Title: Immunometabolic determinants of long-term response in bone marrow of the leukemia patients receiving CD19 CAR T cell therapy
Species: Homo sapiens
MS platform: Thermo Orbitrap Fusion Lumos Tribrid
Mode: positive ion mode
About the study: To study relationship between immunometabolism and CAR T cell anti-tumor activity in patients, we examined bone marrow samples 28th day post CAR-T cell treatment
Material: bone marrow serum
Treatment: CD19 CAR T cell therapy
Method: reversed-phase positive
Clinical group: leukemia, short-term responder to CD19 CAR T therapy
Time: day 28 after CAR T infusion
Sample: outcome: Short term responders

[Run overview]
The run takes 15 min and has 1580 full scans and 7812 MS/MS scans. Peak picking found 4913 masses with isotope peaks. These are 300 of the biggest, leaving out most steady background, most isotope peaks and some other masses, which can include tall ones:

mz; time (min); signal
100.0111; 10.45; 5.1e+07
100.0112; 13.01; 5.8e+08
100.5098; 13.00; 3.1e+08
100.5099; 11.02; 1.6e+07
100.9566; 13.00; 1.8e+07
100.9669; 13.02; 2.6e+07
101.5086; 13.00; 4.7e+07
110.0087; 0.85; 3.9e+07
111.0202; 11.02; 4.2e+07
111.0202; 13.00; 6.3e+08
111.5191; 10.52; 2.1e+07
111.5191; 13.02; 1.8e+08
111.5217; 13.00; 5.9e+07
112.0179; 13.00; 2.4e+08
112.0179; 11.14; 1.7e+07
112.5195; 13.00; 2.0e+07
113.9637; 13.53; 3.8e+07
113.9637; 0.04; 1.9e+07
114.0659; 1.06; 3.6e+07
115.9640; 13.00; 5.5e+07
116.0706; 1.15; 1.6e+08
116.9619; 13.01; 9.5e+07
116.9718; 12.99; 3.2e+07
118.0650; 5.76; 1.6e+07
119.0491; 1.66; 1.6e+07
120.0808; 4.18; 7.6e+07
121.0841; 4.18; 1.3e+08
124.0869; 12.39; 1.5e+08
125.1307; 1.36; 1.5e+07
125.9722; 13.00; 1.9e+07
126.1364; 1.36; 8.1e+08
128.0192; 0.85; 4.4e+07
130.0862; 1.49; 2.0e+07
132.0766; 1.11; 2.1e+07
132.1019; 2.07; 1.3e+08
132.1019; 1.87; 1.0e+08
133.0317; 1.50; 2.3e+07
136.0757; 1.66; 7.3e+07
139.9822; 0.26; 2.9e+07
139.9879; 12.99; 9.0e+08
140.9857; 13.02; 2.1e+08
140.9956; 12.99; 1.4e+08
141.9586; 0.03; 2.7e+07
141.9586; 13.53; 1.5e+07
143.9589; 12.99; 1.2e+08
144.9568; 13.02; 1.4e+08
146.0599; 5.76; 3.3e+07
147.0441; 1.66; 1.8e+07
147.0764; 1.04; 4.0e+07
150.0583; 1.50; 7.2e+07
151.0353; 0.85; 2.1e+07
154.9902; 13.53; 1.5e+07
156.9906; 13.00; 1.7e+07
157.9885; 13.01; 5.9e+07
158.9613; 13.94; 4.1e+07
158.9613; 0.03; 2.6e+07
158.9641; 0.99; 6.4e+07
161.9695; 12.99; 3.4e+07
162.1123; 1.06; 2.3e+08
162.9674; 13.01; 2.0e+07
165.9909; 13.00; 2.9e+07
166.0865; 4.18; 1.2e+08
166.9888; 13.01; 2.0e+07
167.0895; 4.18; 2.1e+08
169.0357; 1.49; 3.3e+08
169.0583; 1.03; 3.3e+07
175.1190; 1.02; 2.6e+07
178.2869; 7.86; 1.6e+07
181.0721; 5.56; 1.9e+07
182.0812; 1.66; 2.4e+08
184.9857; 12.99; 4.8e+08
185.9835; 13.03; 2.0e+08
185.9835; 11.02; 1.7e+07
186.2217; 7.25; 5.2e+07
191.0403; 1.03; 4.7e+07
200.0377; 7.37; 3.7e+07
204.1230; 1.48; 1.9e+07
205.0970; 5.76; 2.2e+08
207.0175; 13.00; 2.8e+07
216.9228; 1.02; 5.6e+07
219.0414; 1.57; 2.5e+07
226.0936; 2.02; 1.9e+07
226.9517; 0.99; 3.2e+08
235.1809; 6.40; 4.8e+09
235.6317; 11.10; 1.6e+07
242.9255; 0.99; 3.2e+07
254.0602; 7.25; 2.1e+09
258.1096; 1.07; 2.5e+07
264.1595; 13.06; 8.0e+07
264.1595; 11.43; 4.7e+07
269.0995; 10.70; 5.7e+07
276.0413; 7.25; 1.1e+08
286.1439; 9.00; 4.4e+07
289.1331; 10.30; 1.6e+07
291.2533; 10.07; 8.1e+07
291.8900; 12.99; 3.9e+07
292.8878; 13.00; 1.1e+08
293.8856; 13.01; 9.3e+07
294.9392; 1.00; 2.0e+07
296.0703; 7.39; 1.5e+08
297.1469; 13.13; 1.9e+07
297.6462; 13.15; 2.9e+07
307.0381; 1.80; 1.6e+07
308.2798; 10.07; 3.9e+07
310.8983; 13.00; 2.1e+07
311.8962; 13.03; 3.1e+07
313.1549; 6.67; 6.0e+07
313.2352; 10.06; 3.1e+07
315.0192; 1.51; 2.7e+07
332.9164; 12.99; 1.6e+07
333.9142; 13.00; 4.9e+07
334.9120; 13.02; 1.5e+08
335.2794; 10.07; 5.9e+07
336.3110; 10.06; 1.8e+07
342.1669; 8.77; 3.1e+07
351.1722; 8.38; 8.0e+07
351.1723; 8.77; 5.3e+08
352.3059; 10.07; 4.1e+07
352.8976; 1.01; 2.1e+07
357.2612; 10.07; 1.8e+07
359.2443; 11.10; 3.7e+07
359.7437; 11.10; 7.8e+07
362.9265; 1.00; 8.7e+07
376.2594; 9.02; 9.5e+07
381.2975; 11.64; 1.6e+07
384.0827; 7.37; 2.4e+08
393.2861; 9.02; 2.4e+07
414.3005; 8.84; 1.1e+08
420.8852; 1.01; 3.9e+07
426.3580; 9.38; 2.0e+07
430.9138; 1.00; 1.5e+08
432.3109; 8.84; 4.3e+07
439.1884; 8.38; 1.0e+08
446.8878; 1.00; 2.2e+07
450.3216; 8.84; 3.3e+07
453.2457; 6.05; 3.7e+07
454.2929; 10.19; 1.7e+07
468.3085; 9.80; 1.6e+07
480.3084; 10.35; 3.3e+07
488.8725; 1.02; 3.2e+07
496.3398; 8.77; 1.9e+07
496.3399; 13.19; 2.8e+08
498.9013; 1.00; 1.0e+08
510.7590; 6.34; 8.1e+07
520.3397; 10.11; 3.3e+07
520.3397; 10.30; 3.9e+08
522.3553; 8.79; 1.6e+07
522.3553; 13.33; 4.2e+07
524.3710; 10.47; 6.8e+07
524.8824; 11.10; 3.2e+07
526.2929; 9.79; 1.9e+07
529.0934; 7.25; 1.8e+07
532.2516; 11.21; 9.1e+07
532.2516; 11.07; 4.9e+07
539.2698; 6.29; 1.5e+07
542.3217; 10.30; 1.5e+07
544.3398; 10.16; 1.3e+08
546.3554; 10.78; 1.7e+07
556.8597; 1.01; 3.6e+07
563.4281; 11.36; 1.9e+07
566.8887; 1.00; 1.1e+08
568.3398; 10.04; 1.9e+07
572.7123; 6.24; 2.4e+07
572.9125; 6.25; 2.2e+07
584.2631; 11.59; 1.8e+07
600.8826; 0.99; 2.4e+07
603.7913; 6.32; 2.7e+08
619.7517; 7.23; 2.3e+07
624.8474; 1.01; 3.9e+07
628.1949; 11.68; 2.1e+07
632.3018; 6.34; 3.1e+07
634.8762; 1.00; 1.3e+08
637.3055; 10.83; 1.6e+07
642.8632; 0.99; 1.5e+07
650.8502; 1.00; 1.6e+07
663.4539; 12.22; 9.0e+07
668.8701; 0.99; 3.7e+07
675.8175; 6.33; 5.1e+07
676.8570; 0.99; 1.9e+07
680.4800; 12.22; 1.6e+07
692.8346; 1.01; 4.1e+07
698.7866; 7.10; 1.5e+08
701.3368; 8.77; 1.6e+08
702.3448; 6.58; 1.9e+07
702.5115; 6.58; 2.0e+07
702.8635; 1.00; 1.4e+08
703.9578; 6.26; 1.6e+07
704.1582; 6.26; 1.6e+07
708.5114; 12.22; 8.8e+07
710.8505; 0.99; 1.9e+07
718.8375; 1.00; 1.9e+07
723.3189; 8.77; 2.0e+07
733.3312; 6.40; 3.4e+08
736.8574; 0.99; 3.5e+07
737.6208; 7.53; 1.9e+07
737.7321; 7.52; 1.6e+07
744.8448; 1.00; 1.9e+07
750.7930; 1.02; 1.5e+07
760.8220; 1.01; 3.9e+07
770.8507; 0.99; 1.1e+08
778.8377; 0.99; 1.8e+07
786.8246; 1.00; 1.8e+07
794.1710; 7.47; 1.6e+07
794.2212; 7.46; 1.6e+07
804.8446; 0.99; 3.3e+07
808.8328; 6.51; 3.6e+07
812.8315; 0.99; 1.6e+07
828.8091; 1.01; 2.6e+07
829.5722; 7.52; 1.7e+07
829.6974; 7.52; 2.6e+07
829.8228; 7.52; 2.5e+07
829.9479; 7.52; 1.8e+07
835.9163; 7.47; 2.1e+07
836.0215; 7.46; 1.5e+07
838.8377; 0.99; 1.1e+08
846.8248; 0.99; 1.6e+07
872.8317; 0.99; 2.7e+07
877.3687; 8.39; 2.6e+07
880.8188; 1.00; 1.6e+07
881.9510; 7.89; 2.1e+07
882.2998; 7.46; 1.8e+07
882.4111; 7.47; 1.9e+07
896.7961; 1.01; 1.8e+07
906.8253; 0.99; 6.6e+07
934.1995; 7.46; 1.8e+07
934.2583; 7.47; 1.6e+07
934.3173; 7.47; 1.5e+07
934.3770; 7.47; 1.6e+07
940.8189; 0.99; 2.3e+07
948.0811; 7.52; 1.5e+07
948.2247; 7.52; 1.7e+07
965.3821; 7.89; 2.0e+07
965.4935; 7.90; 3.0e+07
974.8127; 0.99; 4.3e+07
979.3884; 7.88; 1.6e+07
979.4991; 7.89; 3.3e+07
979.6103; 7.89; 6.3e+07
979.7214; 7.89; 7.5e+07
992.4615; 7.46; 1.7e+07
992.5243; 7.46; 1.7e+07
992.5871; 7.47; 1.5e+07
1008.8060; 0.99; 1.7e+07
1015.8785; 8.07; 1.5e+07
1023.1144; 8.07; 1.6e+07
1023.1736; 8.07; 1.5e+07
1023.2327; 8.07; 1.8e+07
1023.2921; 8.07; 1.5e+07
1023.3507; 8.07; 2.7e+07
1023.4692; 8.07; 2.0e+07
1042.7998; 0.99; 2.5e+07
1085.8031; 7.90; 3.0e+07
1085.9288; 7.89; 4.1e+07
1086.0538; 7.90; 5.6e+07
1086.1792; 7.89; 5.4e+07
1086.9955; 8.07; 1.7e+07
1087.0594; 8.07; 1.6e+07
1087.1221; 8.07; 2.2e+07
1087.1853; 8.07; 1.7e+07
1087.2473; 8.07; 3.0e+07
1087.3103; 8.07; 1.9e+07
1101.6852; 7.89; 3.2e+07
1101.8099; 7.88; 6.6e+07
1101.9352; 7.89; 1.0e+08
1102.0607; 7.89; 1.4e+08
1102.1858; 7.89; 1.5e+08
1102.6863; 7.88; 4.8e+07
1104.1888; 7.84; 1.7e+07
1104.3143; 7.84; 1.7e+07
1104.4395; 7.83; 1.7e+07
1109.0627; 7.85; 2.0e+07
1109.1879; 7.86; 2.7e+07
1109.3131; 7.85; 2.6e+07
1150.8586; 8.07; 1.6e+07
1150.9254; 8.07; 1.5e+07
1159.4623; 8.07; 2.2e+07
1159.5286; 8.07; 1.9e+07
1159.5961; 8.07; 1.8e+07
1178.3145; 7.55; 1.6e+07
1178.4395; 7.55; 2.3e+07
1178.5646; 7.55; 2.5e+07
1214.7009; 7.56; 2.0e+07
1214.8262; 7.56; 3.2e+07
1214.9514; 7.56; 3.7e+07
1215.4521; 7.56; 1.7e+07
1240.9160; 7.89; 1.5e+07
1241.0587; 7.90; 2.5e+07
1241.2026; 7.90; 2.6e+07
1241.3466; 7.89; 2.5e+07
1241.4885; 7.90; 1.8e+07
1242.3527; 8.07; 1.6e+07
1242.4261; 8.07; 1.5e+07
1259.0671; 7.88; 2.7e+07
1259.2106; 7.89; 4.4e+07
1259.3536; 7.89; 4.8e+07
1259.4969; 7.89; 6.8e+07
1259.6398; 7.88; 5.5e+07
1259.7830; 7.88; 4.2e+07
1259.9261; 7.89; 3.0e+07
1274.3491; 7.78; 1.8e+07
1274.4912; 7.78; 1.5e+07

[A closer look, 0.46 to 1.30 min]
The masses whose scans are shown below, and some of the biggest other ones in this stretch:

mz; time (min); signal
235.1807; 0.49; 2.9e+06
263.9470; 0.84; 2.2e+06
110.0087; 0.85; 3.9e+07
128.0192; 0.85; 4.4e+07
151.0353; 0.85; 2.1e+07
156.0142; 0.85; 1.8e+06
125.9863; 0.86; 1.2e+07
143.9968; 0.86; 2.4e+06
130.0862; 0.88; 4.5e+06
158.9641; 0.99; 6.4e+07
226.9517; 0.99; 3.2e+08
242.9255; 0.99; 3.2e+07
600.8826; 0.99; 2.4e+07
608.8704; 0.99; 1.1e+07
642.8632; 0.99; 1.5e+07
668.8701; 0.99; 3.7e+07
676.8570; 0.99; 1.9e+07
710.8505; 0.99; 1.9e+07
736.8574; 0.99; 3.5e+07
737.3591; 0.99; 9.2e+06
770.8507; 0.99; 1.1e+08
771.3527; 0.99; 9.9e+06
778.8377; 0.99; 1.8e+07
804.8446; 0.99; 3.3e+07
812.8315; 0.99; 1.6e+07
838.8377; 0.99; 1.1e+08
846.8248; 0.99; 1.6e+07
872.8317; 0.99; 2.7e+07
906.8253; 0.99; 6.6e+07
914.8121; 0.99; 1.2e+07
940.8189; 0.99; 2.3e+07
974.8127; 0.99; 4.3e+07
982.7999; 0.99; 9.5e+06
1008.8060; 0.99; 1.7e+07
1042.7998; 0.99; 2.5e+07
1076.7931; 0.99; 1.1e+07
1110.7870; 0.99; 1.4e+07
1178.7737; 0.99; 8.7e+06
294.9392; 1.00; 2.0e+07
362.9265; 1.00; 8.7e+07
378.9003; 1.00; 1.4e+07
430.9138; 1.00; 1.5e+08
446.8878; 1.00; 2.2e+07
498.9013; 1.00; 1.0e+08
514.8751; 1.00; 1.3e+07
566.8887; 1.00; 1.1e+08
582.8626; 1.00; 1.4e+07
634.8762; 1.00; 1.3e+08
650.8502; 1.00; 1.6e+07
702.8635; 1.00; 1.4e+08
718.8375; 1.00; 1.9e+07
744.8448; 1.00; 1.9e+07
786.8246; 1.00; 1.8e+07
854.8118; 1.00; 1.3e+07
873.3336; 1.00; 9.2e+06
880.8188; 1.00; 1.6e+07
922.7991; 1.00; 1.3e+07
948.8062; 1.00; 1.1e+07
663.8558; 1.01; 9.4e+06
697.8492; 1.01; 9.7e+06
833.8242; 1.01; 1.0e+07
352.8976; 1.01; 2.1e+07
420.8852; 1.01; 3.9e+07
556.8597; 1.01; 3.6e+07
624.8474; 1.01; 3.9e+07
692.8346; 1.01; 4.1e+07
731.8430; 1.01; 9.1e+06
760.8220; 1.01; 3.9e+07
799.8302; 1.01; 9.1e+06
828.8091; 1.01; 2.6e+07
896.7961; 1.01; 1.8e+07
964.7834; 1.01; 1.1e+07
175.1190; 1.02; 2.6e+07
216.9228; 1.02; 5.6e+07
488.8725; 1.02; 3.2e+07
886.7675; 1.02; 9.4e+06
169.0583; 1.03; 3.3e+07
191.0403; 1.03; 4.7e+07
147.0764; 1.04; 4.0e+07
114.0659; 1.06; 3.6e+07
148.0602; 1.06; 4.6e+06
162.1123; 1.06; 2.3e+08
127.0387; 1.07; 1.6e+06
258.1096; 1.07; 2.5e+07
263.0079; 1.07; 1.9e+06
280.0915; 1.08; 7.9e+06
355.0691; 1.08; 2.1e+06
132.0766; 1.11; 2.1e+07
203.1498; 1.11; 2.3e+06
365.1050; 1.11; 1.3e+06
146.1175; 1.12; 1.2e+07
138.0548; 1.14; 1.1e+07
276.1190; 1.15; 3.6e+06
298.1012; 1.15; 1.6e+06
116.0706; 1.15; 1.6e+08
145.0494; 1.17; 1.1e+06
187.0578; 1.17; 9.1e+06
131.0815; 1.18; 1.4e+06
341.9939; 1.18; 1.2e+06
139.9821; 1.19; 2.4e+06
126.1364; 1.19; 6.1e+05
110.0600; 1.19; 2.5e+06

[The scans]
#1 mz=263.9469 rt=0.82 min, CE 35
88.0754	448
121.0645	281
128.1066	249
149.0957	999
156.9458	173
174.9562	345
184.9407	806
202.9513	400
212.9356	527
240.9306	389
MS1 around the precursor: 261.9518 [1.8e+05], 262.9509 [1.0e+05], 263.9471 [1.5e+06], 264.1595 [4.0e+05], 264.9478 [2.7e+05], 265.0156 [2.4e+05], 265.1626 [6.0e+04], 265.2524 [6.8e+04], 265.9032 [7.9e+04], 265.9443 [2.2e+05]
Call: Likely metal adduct ion.

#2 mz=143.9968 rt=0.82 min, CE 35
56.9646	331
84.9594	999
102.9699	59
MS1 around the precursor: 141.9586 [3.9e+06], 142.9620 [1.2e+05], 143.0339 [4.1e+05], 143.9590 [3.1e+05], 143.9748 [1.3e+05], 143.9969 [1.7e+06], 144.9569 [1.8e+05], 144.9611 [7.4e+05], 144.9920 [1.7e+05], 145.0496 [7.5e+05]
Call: Likely inorganic or metal-containing ion.

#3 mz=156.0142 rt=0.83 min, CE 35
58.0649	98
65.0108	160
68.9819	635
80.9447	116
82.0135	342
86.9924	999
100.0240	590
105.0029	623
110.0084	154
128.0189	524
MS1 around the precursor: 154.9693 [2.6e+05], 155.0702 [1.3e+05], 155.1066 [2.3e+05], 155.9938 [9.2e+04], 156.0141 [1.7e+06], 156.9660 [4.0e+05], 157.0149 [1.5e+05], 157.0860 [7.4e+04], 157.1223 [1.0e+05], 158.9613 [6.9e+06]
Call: Likely magnesium adduct ion: MgC4H6NO4+.

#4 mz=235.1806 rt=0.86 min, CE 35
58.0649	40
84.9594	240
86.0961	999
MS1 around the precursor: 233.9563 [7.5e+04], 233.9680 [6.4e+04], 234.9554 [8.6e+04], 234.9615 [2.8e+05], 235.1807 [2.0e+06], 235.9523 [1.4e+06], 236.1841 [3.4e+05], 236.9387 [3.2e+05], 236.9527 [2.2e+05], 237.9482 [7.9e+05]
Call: C14H23N2O+; most likely C14H22N2O as [M+H]+. No structure assigned.
Annotated peaks:
- 86.0961 C5H12N+

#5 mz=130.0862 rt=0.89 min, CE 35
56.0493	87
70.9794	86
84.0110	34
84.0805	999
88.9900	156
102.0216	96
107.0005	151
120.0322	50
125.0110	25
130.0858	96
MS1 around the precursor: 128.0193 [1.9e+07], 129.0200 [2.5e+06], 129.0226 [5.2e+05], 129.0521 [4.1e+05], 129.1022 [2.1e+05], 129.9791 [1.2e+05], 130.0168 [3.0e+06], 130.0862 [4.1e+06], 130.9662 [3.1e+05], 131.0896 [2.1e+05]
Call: C6H12NO2+; most likely C6H11NO2 as [M+H]+. No structure assigned. Class: Carboxylic acids and derivatives.
Annotated peaks:
- 56.0493 C3H6N+ (C3H6O2 lost)
- 84.0805 C5H10N+ (CH2O2 lost)
- 130.0858 C6H12NO2+ (precursor)
Ranked candidates for C6H11NO2 [M+H]+:
- Pipecolic acid, O=C(O)C1CCCCN1 (0.12)
- cycloleucine, NC1(C(=O)O)CCCC1 (0.05)
- 2-iminohexanoic acid, CCCCC(=N)C(=O)O (0.03)
- other (0.80)

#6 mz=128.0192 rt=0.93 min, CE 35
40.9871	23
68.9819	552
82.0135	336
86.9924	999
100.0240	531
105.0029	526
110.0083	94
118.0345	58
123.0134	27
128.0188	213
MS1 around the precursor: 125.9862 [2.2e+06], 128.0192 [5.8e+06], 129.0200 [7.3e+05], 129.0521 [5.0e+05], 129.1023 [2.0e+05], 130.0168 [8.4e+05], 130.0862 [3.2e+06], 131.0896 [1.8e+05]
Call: Likely magnesium adduct ion: MgC3H6NO3+.

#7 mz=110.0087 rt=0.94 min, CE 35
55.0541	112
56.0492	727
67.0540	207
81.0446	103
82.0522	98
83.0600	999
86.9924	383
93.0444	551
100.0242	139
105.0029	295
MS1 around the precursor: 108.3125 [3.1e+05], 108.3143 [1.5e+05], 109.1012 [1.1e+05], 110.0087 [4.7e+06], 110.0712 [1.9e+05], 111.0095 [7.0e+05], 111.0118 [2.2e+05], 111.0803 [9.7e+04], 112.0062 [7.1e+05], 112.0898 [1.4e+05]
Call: Likely magnesium adduct ion: MgC3H4NO2+. A better scan would help confirm this.

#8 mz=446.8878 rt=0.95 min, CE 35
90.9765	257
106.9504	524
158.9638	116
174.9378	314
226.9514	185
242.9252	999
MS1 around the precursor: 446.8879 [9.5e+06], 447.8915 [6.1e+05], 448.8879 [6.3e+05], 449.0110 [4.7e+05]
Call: Likely inorganic or metal-containing ion.

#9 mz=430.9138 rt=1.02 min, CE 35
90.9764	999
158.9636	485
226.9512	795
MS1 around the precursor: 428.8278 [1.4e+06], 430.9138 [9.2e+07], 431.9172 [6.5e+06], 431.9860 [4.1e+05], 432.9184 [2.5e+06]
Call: Likely salt cluster ion.

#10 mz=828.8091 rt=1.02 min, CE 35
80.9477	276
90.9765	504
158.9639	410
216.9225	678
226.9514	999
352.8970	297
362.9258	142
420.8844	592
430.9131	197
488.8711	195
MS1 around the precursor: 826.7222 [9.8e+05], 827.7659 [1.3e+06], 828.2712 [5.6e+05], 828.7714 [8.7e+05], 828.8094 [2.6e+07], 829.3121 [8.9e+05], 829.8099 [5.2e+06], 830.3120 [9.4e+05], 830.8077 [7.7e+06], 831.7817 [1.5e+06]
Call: Likely salt cluster ion: C11H11O22ClNa13+.

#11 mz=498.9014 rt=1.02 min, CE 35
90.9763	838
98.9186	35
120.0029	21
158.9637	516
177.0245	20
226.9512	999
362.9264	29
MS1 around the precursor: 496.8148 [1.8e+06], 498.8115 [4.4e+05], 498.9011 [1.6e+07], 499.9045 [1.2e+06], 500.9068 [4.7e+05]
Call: Likely salt cluster ion.

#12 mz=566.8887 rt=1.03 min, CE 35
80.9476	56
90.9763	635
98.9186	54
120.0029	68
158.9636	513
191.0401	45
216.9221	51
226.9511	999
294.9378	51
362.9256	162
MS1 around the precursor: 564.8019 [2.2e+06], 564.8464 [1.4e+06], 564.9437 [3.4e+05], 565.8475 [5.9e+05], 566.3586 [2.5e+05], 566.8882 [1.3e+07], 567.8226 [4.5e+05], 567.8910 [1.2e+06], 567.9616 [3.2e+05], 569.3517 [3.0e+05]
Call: Likely salt cluster ion.

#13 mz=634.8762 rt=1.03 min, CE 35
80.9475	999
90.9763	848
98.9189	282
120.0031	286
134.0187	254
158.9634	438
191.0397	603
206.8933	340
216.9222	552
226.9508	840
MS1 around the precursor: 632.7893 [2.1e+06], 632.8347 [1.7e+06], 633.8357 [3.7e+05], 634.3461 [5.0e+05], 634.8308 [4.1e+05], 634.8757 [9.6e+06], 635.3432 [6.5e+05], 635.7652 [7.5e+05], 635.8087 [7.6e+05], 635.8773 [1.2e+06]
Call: Likely salt cluster ion.

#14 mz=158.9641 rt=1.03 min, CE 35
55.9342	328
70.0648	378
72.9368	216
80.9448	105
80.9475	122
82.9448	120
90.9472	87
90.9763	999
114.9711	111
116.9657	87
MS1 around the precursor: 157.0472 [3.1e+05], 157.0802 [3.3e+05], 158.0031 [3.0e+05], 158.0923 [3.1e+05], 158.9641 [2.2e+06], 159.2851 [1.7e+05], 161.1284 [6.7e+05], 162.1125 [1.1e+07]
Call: Likely salt cluster ion.

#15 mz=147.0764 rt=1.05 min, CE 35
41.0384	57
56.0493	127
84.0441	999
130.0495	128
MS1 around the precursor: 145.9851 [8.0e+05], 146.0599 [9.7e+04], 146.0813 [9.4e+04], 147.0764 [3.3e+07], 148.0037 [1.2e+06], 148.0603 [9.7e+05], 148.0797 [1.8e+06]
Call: [M+H]+, C5H10N2O3, OC(=O)C(N)CCC(=N)O, Glutamine [level 2]. (Organic acids and derivatives / Carboxylic acids and derivatives).
Annotated peaks:
- 56.0493 C3H6N+ (C2H5NO3 lost)
- 84.0441 C4H6NO+ (CH5NO2 lost)
- 130.0495 C5H8NO3+ (NH3 lost)

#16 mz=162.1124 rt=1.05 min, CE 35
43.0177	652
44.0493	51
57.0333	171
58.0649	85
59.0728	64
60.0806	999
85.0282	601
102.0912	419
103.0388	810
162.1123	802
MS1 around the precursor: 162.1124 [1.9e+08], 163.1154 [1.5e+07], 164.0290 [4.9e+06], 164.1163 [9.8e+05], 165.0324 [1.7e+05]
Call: The ion is C7H16NO3+. Class: Organonitrogen compounds.
Annotated peaks:
- 43.0177 C2H3O+
- 44.0493 C2H6N+
- 57.0333 C3H5O+
- 58.0649 C3H8N+
- 60.0806 C3H10N+
- 85.0282 C4H5O2+
- 102.0912 C5H12NO+ (C2H4O2 lost)
- 103.0388 C4H7O3+ (C3H9N lost)
- 162.1123 C7H16NO3+ (precursor)

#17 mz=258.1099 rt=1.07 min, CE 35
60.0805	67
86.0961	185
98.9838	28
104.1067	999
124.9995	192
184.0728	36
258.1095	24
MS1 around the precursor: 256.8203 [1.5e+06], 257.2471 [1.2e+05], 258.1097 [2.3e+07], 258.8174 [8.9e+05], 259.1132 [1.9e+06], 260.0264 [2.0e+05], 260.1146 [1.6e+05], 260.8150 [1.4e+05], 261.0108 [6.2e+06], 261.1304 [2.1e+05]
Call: The ion is C8H21NO6P+. Class: Glycerophospholipids.
Annotated peaks:
- 60.0805 C3H10N+
- 86.0961 C5H12N+
- 104.1067 C5H14NO+
- 124.9995 C2H6O4P+
- 258.1095 C8H21NO6P+ (precursor)

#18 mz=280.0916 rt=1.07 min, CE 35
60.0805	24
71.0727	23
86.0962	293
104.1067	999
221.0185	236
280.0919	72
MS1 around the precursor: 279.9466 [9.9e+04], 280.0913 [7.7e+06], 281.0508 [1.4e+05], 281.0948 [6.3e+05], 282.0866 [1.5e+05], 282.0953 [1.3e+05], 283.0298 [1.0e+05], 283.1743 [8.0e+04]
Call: Glycero-3-phosphocholine, C8H20NO6P, [M+Na]+, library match (level 2). SMILES C[N+](C)(C)CCOP(=O)([O-])OCC(O)CO Regioisomers cannot be ruled out by MS2. Compound class: Lipids and lipid-like molecules / Glycerophospholipids.
Annotated peaks:
- 60.0805 C3H10N+ protonated trimethylamine
- 86.0962 C5H12N+
- 104.1067 C5H14NO+ choline
- 221.0185 C5H11NaO6P+ from *CCOP(=O)([O-])OCC(O)CO
- 280.0919 C8H20NNaO6P+ (precursor)

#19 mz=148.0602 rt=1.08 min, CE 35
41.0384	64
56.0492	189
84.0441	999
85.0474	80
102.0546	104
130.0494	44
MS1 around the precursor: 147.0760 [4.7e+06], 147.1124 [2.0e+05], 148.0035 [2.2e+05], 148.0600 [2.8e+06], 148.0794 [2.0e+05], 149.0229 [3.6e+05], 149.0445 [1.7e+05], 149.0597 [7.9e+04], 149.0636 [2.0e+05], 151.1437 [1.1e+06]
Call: [M+H]+ of glutamic acid (C5H9NO4); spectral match. NC(CCC(=O)O)C(=O)O. (Organic acids and derivatives / Carboxylic acids and derivatives).
Annotated peaks:
- 41.0384 C3H5+
- 56.0492 C3H6N+ (C2H4O4 lost)
- 84.0441 C4H6NO+ (CH2O2 + H2O lost)
- 102.0546 C4H8NO2+ (CH2O2 lost)

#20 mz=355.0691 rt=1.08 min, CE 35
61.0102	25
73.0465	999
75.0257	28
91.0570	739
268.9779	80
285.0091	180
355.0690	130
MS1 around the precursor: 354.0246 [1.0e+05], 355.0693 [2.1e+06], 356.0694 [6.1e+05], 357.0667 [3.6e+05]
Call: Likely siloxane background ion.

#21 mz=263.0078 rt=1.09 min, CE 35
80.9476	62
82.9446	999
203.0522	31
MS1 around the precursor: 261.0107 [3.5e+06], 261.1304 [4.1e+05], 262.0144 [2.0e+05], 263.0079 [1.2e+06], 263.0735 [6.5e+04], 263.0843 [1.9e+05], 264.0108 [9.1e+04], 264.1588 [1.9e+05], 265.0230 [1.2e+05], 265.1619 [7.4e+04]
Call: Likely inorganic or metal-containing ion.

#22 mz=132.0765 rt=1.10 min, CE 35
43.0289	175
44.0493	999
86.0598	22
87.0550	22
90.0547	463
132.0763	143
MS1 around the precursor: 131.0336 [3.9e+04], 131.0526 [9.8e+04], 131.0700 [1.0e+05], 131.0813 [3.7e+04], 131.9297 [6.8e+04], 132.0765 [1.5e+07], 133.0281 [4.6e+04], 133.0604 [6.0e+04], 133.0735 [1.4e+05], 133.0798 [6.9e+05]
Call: [M+H]+, C4H9N3O2, CN(CC(=O)O)C(=N)N, Creatine [level 2]. Class: Organic acids and derivatives / Carboxylic acids and derivatives.
Annotated peaks:
- 44.0493 C2H6N+ (C2H4N2O2 lost)
- 87.0550 C3H7N2O+ (CH3NO lost)
- 90.0547 C3H8NO2+ (CH2N2 lost)
- 132.0763 C4H10N3O2+ (precursor)

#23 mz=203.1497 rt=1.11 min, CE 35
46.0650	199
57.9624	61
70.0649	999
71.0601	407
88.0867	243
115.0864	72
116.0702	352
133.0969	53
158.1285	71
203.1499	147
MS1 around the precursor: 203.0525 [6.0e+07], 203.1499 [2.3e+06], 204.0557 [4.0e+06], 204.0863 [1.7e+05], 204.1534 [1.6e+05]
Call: C8H19N4O2+; most likely C8H18N4O2 as [M+H]+. No structure assigned. Class: Carboxylic acids and derivatives.
Annotated peaks:
- 46.0650 C2H8N+
- 70.0649 C4H8N+
- 71.0601 C3H7N2+
- 88.0867 C3H10N3+
- 115.0864 C5H11N2O+ (C3H8N2O lost)
- 116.0702 C5H10NO2+ (C3H9N3 lost)
- 133.0969 C5H13N2O2+ (C3H6N2 lost)
- 158.1285 C7H16N3O+ (CH3NO lost)
- 203.1499 C8H19N4O2+ (precursor)

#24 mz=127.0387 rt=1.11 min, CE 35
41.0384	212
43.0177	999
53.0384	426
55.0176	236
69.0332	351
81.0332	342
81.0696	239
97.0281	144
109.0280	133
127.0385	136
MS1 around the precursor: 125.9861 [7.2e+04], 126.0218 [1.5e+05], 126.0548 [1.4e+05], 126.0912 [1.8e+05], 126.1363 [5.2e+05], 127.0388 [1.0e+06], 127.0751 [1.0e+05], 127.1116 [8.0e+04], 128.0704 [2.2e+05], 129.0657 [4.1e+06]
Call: The ion is C6H7O3+.
Annotated peaks:
- 41.0384 C3H5+ (C3H2O3 lost)
- 43.0177 C2H3O+ (C4H4O2 lost)
- 53.0384 C4H5+ (C2H2O3 lost)
- 55.0176 C3H3O+ (C3H4O2 lost)
- 69.0332 C4H5O+ (C2H2O2 lost)
- 81.0332 C5H5O+ (CH2O2 lost)
- 97.0281 C5H5O2+ (CH2O lost)
- 109.0280 C6H5O2+ (H2O lost)
- 127.0385 C6H7O3+ (precursor)

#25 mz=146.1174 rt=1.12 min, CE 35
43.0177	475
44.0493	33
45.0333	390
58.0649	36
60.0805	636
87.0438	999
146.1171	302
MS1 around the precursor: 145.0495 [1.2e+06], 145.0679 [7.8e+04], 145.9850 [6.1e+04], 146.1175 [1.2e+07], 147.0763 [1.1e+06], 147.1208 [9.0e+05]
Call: C7H16NO2+; most likely C7H16NO2 as [M]+. No structure assigned.
Annotated peaks:
- 43.0177 C2H3O+
- 45.0333 C2H5O+
- 60.0805 C3H10N+ (C4H6O2 lost)
- 87.0438 C4H7O2+ (C3H9N lost)
- 146.1171 C7H16NO2+ (precursor)
Ranked candidates for C7H16NO2 [M]+:
- Deoxycarnitine, C[N+](C)(C)CCCC(=O)O (0.31)
- Acetylcholine, CC(=O)OCC[N+](C)(C)C (0.10)
- other (0.59)

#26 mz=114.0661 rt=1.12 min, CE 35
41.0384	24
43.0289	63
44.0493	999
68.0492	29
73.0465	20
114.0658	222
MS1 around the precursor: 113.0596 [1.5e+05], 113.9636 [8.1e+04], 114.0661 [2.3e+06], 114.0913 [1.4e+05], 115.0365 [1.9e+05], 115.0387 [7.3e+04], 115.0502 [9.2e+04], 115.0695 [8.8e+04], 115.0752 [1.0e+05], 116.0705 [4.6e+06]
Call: Likely Creatinine, CN1CC(=O)NC1=N or a close isomer (C4H7N3O, [M+H]+).
Annotated peaks:
- 44.0493 C2H6N+ (C2H2N2O lost)
- 114.0658 C4H8N3O+ (precursor)
Ranked candidates for C4H7N3O [M+H]+:
- Creatinine, CN1CC(=O)NC1=N (0.35)
- other (0.65)

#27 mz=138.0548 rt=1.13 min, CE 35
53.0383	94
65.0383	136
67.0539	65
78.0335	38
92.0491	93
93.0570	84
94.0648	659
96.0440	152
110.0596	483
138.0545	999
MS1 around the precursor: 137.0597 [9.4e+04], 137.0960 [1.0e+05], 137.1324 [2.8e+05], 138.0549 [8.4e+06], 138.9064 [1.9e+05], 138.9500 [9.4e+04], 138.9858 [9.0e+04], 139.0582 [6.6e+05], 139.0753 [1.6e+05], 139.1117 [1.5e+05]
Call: The ion is C7H8NO2+. Class: Pyridines and derivatives.
Annotated peaks:
- 53.0383 C4H5+ (C3H3NO2 lost)
- 65.0383 C5H5+ (C2H3NO2 lost)
- 67.0539 C5H7+ (C2HNO2 lost)
- 78.0335 C5H4N+ (C2H4O2 lost)
- 92.0491 C6H6N+ (CH2O2 lost)
- 93.0570 C6H7N+•
- 94.0648 C6H8N+ (CO2 lost)
- 96.0440 C5H6NO+ (C2H2O lost)
- 110.0596 C6H8NO+ (CO lost)
- 138.0545 C7H8NO2+ (precursor)

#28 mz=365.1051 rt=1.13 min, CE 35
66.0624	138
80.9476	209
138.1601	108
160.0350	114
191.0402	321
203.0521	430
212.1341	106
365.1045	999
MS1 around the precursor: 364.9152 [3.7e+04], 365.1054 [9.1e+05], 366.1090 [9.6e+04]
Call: Tentative composition C12H22NaO11+.

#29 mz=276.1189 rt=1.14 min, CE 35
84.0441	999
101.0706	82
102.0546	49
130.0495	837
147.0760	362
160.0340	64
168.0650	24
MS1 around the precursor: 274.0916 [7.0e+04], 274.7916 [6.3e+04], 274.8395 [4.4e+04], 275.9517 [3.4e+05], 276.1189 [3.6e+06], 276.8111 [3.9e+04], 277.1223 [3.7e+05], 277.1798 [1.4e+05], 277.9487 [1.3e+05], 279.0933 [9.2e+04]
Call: The ion is C10H18N3O6+. Class: Carboxylic acids and derivatives.
Annotated peaks:
- 84.0441 C4H6NO+
- 101.0706 C4H9N2O+
- 102.0546 C4H8NO2+
- 130.0495 C5H8NO3+
- 147.0760 C5H11N2O3+
- 160.0340 C4H6N3O4+

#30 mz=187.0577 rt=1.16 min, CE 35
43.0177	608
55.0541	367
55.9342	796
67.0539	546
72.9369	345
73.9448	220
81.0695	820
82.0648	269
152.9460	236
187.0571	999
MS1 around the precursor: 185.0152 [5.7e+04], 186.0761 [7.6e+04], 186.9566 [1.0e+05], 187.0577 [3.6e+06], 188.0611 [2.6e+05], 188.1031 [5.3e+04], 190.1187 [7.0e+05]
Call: The ion is C6H12NaO5+. A better scan would help confirm this.

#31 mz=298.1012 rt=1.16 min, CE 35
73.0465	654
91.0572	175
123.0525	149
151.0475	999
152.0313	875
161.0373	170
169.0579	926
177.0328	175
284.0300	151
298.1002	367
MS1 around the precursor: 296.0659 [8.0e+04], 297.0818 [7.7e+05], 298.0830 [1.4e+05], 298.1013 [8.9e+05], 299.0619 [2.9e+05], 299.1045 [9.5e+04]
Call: Tentatively gamma-Glutamylglutamine, NC(=O)CCC(NC(=O)CCC(N)C(=O)O)C(=O)O or a related isomer (C10H17N3O6, [M+Na]+). Class: Carboxylic acids and derivatives.
Annotated peaks:
- 123.0525 C4H8N2NaO+
- 151.0475 C5H8N2NaO2+
- 152.0313 C5H7NNaO3+
- 169.0579 C5H10N2NaO3+
- 298.1002 C10H17N3NaO6+ (precursor)
Ranked candidates for C10H17N3O6 [M+Na]+:
- gamma-Glutamylglutamine, NC(=O)CCC(NC(=O)CCC(N)C(=O)O)C(=O)O (0.40)
- other (0.60)

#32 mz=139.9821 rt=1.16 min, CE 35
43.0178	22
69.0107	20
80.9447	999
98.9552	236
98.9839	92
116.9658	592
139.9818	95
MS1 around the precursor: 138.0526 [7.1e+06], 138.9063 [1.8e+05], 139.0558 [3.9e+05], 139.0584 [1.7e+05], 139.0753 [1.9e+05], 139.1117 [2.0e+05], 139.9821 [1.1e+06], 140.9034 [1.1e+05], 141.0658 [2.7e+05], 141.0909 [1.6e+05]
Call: Likely inorganic or metal-containing ion.

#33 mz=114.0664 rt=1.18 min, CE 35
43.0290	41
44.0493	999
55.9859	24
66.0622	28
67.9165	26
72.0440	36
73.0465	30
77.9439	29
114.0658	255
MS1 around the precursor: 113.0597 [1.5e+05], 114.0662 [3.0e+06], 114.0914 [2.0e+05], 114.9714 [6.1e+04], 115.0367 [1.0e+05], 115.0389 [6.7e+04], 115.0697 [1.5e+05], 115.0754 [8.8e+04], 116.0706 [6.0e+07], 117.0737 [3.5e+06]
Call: Tentatively Creatinine, CN1CC(=O)NC1=N or a related isomer (C4H7N3O, [M+H]+).
Annotated peaks:
- 44.0493 C2H6N+ (C2H2N2O lost)
- 114.0658 C4H8N3O+ (precursor)
Ranked candidates for C4H7N3O [M+H]+:
- Creatinine, CN1CC(=O)NC1=N (0.35)
- other (0.65)

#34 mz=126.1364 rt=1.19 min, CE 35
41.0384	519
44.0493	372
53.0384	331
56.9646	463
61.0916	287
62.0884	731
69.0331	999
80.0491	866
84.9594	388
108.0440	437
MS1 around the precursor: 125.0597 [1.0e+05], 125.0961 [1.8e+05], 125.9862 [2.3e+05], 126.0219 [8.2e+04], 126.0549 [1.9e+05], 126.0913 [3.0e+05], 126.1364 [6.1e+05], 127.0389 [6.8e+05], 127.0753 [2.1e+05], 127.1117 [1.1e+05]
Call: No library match. No confident formula. The spectrum may be mixed.

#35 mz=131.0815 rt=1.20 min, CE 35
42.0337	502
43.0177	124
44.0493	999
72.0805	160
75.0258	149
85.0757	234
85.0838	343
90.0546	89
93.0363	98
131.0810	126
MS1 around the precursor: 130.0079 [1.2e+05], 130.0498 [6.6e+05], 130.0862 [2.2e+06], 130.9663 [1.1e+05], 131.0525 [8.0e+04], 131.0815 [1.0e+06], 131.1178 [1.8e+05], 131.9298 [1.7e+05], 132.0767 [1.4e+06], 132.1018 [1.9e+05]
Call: C5H11N2O2+; most likely C5H10N2O2 as [M+H]+. No structure assigned. Class: Carboxylic acids and derivatives.
Annotated peaks:
- 42.0337 C2H4N+ (C3H7NO2 lost)
- 43.0177 C2H3O+ (C3H8N2O lost)
- 44.0493 C2H6N+ (C3H5NO2 lost)
- 72.0805 C4H10N+ (CHNO2 lost)
- 85.0757 C4H9N2+ (CH2O2 lost)
- 90.0546 C3H8NO2+ (C2H3N lost)
- 131.0810 C5H11N2O2+ (precursor)
Ranked candidates for C5H10N2O2 [M+H]+:
- 2-(1-aminoethenylamino)propanoic acid, C=C(N)NC(C)C(=O)O (0.21)
- other (0.79)

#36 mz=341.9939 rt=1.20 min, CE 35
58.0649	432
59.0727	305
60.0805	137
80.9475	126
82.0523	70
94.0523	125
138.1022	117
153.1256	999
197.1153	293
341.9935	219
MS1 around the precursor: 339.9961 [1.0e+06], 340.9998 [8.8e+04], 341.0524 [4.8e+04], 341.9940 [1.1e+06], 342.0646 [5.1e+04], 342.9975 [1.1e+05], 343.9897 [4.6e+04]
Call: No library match. No confident formula. Fragments with one fitting formula: 138.1022 C7H12N3+, 60.0805 C3H10N+, 58.0649 C3H8N+.

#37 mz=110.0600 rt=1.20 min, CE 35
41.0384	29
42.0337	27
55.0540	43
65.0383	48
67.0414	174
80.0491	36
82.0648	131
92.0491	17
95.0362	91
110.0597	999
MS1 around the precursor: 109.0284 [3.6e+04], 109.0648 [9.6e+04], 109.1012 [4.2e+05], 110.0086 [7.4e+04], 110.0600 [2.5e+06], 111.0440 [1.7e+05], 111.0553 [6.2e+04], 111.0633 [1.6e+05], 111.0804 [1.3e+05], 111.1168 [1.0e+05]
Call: The ion is C6H8NO+. Class: Pyridines and derivatives.
Annotated peaks:
- 41.0384 C3H5+ (C3H3NO lost)
- 42.0337 C2H4N+ (C4H4O lost)
- 55.0540 C4H7+ (C2HNO lost)
- 65.0383 C5H5+ (CH3NO lost)
- 80.0491 C5H6N+ (CH2O lost)
- 82.0648 C5H8N+ (CO lost)
- 92.0491 C6H6N+ (H2O lost)
- 95.0362 C5H5NO+•
- 110.0597 C6H8NO+ (precursor)

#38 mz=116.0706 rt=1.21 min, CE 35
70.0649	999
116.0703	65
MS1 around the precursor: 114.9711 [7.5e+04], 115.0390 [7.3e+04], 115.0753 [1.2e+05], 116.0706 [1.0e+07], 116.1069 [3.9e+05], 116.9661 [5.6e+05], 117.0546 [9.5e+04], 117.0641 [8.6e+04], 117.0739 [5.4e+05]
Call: Likely Proline, O=C(O)C1CCCN1 or a close isomer (C5H9NO2, [M+H]+). Class: Carboxylic acids and derivatives.
Annotated peaks:
- 70.0649 C4H8N+ (CH2O2 lost)
- 116.0703 C5H10NO2+ (precursor)
Ranked candidates for C5H9NO2 [M+H]+:
- Proline, O=C(O)C1CCCN1 (0.49)
- other (0.51)

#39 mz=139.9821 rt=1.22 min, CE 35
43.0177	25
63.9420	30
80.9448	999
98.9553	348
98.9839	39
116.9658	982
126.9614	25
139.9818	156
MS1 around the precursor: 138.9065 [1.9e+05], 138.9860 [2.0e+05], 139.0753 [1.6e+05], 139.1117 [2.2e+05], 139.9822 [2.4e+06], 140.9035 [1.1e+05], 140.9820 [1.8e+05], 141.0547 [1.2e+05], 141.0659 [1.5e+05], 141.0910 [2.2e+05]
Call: Likely inorganic or metal-containing ion.

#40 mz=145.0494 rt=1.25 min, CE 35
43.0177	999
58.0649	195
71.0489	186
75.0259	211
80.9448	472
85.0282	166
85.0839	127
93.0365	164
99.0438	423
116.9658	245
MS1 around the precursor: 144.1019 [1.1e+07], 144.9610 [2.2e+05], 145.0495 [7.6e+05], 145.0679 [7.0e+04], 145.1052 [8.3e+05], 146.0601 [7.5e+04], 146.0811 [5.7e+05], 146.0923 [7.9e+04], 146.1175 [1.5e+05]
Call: The ion is C6H9O4+.
Annotated peaks:
- 43.0177 C2H3O+
- 71.0489 C4H7O+ (C2H2O3 lost)
- 85.0282 C4H5O2+ (C2H4O2 lost)
- 99.0438 C5H7O2+ (CH2O2 lost)

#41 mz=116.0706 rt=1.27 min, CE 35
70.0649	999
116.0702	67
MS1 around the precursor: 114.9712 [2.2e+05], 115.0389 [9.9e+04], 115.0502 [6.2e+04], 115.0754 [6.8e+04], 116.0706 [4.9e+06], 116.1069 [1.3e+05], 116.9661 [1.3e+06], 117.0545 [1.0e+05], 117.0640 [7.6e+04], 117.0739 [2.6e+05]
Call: C5H10NO2+; most likely C5H9NO2 as [M+H]+. No structure assigned. Class: Carboxylic acids and derivatives. A better scan would help confirm this.
Annotated peaks:
- 70.0649 C4H8N+ (CH2O2 lost)
- 116.0702 C5H10NO2+ (precursor)
Ranked candidates for C5H9NO2 [M+H]+:
- Proline, O=C(O)C1CCCN1 (0.29)
- other (0.71)

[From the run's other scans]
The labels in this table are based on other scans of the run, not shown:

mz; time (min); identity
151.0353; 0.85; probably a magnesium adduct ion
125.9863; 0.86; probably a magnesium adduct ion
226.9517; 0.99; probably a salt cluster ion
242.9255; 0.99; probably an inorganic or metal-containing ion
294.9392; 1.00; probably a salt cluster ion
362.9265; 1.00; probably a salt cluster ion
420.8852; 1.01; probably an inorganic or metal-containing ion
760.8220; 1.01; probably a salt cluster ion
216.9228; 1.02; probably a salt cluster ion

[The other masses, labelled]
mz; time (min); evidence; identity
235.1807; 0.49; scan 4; probably C14H22N2O [M+H]+
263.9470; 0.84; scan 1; probably a metal adduct ion
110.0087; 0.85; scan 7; probably a magnesium adduct ion
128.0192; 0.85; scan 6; probably a magnesium adduct ion
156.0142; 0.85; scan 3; probably a magnesium adduct ion
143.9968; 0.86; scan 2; probably an inorganic or metal-containing ion
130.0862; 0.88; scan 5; probably C6H11NO2 [M+H]+
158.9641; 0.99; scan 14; probably a salt cluster ion
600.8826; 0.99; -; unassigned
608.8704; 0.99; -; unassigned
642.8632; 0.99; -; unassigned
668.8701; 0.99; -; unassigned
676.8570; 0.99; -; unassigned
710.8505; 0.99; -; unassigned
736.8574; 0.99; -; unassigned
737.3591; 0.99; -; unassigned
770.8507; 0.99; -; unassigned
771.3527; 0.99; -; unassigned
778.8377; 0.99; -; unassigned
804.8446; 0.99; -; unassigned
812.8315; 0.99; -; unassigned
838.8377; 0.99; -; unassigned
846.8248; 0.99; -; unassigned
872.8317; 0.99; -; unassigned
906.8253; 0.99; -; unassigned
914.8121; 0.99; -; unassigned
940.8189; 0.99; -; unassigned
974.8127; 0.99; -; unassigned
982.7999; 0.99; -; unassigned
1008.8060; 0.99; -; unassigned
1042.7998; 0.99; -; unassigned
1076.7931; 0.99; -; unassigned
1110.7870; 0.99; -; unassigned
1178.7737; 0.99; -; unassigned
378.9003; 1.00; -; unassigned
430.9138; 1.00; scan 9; probably a salt cluster ion
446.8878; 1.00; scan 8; probably an inorganic or metal-containing ion
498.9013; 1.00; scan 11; probably a salt cluster ion
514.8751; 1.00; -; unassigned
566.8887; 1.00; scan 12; probably a salt cluster ion
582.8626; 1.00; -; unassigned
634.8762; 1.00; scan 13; probably a salt cluster ion
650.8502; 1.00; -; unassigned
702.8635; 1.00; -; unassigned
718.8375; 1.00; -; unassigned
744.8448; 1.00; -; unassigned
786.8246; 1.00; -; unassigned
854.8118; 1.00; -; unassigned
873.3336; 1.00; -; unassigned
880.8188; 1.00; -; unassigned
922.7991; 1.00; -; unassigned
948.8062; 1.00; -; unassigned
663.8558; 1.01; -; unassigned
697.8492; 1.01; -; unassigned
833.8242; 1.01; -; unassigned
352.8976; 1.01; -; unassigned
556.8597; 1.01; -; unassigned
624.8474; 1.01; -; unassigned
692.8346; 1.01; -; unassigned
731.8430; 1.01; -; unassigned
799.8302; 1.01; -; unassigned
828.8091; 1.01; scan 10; probably a salt cluster ion
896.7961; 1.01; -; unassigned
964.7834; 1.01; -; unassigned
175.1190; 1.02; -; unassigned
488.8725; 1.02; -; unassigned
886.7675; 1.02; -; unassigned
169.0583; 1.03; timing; probably [M+Na]+ of the molecule that gives 147.0764 (putatively Glutamine)
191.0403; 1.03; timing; probably [M+2Na-H]+ of the molecule that gives 147.0764 (putatively Glutamine)
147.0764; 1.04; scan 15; putatively Glutamine, C5H10N2O3 [M+H]+
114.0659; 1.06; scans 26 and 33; likely Creatinine or an isomer, C4H7N3O [M+H]+
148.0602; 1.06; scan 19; putatively glutamic acid, C5H9NO4 [M+H]+
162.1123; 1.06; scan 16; C7H16NO3+
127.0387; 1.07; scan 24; C6H7O3+
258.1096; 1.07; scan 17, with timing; probably [M+H]+ of the molecule that gives 280.0915 (putatively Glycero-3-phosphocholine)
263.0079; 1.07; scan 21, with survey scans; probably an isotope peak of 261.0108
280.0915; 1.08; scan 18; putatively Glycero-3-phosphocholine, C8H20NO6P [M+Na]+
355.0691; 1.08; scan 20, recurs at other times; probably a siloxane background ion (perhaps background, or a peak's tail)
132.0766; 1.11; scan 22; putatively Creatine, C4H9N3O2 [M+H]+
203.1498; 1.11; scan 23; probably C8H18N4O2 [M+H]+
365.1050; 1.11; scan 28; tentatively C12H22NaO11+
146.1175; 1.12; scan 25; probably C7H16NO2 [M]+
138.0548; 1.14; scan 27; C7H8NO2+
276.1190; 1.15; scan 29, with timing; probably [M+H]+ of the molecule that gives 298.1012 (tentatively gamma-Glutamylglutamine or an isomer)
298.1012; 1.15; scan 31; tentatively gamma-Glutamylglutamine or an isomer, C10H17N3O6 [M+Na]+
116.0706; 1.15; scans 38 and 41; likely Proline or an isomer, C5H9NO2 [M+H]+
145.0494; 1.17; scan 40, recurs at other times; C6H9O4+ (perhaps background, or a peak's tail)
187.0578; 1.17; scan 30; probably C6H12NaO5+
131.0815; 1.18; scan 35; probably C5H10N2O2 [M+H]+
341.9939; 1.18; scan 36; unassigned
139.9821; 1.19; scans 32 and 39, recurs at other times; probably an inorganic or metal-containing ion (perhaps background, or a peak's tail)
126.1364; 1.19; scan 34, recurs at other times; unassigned (perhaps background, or a peak's tail)
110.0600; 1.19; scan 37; C6H8NO+

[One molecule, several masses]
- At 1.04 min, 3 masses probably come from one molecule, putatively Glutamine (C5H10N2O3): 147.0764 [M+H]+, 169.0583 [M+Na]+ and 191.0403 [M+2Na-H]+.
- At 1.08 min, 2 masses probably come from one molecule, putatively Glycero-3-phosphocholine (C8H20NO6P): 280.0915 [M+Na]+ and 258.1096 [M+H]+.
- At 1.15 min, 2 masses probably come from one molecule, tentatively gamma-Glutamylglutamine or an isomer (C10H17N3O6): 298.1012 [M+Na]+ and 276.1190 [M+H]+.